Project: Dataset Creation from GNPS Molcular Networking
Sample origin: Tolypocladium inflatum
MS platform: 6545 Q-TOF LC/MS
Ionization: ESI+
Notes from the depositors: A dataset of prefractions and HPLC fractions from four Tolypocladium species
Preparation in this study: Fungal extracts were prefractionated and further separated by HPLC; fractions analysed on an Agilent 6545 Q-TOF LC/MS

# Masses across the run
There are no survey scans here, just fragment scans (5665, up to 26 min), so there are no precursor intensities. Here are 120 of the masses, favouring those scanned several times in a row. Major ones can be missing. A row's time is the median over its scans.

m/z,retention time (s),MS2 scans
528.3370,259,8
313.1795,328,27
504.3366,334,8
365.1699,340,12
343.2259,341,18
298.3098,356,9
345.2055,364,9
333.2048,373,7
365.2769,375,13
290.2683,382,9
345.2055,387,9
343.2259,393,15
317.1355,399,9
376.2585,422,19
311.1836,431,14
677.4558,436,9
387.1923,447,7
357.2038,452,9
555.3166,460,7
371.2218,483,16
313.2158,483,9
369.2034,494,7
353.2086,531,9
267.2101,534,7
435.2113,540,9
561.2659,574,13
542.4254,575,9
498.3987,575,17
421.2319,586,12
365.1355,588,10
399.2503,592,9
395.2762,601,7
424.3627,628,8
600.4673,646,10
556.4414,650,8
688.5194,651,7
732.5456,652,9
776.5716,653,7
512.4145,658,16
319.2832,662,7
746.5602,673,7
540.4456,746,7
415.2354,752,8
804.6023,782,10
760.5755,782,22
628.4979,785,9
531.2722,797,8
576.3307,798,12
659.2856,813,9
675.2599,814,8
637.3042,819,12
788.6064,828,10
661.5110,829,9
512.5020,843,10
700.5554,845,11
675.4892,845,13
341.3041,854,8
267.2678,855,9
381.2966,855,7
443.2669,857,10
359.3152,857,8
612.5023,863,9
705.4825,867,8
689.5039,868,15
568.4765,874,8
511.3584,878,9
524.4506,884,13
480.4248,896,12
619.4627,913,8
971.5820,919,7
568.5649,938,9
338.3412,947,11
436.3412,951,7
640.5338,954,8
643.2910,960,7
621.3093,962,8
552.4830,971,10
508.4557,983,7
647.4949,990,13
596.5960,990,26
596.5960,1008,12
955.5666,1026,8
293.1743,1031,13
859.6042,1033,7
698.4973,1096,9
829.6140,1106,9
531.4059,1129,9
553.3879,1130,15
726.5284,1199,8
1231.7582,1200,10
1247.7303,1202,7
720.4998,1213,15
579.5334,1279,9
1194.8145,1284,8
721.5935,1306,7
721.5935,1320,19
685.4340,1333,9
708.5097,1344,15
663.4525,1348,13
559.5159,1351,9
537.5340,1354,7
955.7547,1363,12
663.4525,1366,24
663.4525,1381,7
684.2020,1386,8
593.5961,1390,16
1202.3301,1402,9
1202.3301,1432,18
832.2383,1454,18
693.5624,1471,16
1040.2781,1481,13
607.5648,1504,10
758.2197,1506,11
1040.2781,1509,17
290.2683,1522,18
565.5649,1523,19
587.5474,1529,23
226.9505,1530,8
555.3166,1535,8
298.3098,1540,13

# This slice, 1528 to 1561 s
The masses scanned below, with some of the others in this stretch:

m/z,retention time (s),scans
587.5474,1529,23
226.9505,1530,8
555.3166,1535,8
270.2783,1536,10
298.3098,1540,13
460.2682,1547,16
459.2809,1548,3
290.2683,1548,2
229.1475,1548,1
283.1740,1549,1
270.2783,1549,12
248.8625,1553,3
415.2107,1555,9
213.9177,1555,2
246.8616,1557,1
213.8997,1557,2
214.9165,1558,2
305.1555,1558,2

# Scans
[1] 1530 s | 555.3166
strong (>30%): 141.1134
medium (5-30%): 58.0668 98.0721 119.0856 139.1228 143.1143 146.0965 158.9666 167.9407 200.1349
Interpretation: Small ions: 146.0965 C10H12N+, 139.1228 C8H15N2+, 119.0856 C9H11+. No formula scored well. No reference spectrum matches.

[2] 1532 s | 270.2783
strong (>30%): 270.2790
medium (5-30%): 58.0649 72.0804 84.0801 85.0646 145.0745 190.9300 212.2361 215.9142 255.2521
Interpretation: Composition C17H36NO+; not identified further. (p = 0.93).
Possible structures (probability):
- dodecyl-[(E)-3-hydroxyprop-1-enyl]-dimethylazanium, CCCCCCCCCCCC[N+](C)(C)C=CCO as [M]+ 0.08
- 3-(4-nonylpiperidin-1-yl)propan-1-ol, CCCCCCCCCC1CCN(CCCO)CC1 as [M+H]+ 0.04
- not listed 0.88
Annotated peaks:
- 58.0649: C3H8N+
- 72.0804: C4H10N+
- 84.0801: C5H10N+
- 85.0646: C5H9O+
- 212.2361: C14H30N+
- 270.2790: C17H36NO+ precursor

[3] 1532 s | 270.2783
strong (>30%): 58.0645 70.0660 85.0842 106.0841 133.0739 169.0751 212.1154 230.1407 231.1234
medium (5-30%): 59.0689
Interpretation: Composition C17H36NO+; not identified further. This scan alone may not settle the call. Much of the strong signal is not assigned to this ion.

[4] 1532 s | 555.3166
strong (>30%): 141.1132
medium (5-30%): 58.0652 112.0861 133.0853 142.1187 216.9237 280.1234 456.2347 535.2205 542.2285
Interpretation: Small ions: 112.0861 C5H10N3+, 58.0652 C3H8N+. No formula scored well. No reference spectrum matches.

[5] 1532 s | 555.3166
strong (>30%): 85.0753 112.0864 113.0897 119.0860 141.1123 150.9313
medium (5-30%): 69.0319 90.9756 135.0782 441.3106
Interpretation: Small ions: 119.0860 C9H11+, 112.0864 C5H10N3+, 85.0753 C4H9N2+. No formula scored well. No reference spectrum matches.

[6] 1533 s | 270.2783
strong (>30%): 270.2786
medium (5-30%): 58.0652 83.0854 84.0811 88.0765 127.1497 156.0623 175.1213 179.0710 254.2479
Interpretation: Ion formula probably C17H36NO+.

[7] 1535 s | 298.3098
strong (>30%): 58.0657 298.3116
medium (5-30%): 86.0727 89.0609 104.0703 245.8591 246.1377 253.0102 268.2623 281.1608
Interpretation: C19H40NO+; most likely C19H39NO as [M+H]+. No structure assigned. (p = 0.80).
Annotated peaks:
- 58.0657: C3H8N+
- 268.2623: C17H34NO+
- 298.3116: C19H40NO+ precursor

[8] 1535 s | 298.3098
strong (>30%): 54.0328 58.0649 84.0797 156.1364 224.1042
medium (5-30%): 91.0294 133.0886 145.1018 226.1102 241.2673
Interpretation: C19H40NO+; most likely C19H39NO as [M+H]+. No structure assigned.

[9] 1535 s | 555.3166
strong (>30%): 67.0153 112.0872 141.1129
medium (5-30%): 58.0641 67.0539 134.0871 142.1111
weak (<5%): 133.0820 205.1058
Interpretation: Small ions: 141.1129 C6H13N4+, 67.0539 C5H7+, 58.0641 C3H8N+. No formula scored well. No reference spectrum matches.

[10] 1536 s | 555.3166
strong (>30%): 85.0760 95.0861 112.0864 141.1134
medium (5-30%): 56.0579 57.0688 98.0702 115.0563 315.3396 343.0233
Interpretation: Small ions: 112.0864 C5H10N3+, 95.0861 C7H11+, 85.0760 C4H9N2+, 57.0688 C4H9+. No formula scored well. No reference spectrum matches.

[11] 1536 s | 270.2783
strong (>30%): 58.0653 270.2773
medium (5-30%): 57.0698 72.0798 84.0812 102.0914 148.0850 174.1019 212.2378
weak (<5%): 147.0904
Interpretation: C17H36NO+; most likely C17H36NO as [M]+. No structure assigned. (p = 0.84).
Possible structures for C17H36NO [M]+ (probability):
- dodecyl-[(E)-3-hydroxyprop-1-enyl]-dimethylazanium, CCCCCCCCCCCC[N+](C)(C)C=CCO 0.27
- dodecyl-dimethyl-(oxiran-2-ylmethyl)azanium, CCCCCCCCCCCC[N+](C)(C)CC1CO1 0.10
- dodecyl-dimethyl-(2-oxopropyl)azanium, CCCCCCCCCCCC[N+](C)(C)CC(C)=O 0.04
- not listed 0.59
Annotated peaks:
- 57.0698: C4H9+
- 58.0653: C3H8N+
- 72.0798: C4H10N+
- 84.0812: C5H10N+
- 102.0914: C5H12NO+
- 212.2378: C14H30N+
- 270.2773: C17H36NO+ precursor

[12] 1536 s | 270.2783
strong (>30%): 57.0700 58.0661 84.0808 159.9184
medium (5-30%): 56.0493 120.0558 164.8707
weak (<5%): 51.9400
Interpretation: Composition C17H36NO+; not identified further. This scan alone may not settle the call.

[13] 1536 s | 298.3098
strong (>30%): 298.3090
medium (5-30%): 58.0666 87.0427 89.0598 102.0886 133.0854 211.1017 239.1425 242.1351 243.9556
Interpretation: Ion formula probably C19H40NO+.

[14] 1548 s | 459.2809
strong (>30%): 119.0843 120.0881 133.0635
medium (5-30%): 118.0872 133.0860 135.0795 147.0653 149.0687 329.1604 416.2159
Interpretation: Ion formula probably C20H43O11+. This ion alone may not settle the call.

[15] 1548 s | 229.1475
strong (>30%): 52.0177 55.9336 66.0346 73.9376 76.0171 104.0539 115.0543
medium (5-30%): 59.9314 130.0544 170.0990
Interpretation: Small ions: 66.0346 C4H4N+, 52.0177 C3H2N+. Ranked ion formulas (unconfirmed): C10H21N4S+, score 0.48. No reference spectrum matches.

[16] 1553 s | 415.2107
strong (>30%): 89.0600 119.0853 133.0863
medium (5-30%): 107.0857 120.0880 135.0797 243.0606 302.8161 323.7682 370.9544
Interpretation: Composition C24H31O6+; not identified further. (p = 0.94).
Annotated peaks:
- 107.0857: C8H11+
- 119.0853: C9H11+
- 135.0797: C9H11O+

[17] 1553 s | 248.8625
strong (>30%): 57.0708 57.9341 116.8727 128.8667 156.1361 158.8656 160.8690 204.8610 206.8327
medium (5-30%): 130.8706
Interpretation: Likely inorganic or metal-containing ion. (p = 0.65)

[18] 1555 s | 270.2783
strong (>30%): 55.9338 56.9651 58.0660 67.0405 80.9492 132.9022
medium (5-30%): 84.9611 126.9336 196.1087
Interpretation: Ion formula probably C17H36NO+. This scan alone may not settle the call. Much of the strong signal is not assigned to this ion.

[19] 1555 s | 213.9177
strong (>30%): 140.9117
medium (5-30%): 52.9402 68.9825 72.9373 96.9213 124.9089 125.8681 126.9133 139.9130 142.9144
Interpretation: Likely inorganic or metal-containing ion. (p = 0.65)

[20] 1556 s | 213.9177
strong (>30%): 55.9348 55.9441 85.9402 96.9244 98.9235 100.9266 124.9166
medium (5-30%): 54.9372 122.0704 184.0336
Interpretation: Likely inorganic or metal-containing ion. (p = 0.65)

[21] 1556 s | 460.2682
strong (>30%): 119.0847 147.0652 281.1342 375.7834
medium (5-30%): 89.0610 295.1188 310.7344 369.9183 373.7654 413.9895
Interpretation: Ion formula probably C26H38NO6+. This scan alone may not settle the call. (p = 0.69).
Annotated peaks:
- 119.0847: C9H11+
- 147.0652: C6H11O4+
- 295.1188: C15H19O6+

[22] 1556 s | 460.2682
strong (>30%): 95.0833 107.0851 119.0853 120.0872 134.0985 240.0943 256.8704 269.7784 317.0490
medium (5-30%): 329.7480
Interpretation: Ion formula probably C26H38NO6+.

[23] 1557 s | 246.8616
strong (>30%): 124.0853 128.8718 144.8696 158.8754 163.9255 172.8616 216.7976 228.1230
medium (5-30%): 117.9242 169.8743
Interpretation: Likely inorganic or metal-containing ion. (p = 0.65)

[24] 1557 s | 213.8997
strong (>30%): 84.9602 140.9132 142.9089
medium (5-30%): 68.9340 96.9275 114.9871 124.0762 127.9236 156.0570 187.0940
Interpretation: Likely inorganic or metal-containing ion. (p = 0.65)

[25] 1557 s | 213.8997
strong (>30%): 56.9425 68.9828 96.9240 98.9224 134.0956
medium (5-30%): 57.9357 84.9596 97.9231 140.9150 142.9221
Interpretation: Likely inorganic or metal-containing ion. (p = 0.65)

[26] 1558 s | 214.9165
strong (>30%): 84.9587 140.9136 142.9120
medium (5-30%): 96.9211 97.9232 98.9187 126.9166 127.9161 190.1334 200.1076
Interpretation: Likely inorganic or metal-containing ion. (p = 0.65)

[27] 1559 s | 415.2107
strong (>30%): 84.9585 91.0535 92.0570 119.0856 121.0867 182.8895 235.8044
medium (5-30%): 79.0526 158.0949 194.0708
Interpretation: [M+H]+ of C24H30O6, probably CCc1ccc(C2OC3COC(c4ccc(CC)cc4)OC3C(C(O)CO)O2)cc1.

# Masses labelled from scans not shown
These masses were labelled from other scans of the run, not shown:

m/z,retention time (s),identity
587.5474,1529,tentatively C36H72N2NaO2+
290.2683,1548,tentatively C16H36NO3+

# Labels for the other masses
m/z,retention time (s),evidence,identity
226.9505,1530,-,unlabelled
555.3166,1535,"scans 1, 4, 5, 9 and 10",unlabelled
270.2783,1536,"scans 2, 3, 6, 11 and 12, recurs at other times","probably C17H36NO [M]+ (perhaps background, or a peak's tail)"
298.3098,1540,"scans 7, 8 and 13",probably C19H39NO [M+H]+
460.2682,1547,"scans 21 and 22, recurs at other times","tentatively C26H38NO6+ (perhaps background, or a peak's tail)"
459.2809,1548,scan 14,tentatively C20H43O11+
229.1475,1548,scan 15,unlabelled
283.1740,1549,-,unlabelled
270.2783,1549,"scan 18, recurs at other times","tentatively C17H36NO+ (the spectrum may be mixed) (perhaps background, or a peak's tail)"
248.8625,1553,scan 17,probably an inorganic or metal-containing ion
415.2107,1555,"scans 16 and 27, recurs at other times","likely CCc1ccc(C2OC3COC(c4ccc(CC)cc4)OC3C(C(O)CO)O2)cc1, C24H30O6 [M+H]+, usually a lab contaminant (perhaps background, or a peak's tail)"
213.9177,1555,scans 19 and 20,probably an inorganic or metal-containing ion
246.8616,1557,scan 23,probably an inorganic or metal-containing ion
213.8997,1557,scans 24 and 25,probably an inorganic or metal-containing ion
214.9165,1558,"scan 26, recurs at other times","probably an inorganic or metal-containing ion (perhaps background, or a peak's tail)"
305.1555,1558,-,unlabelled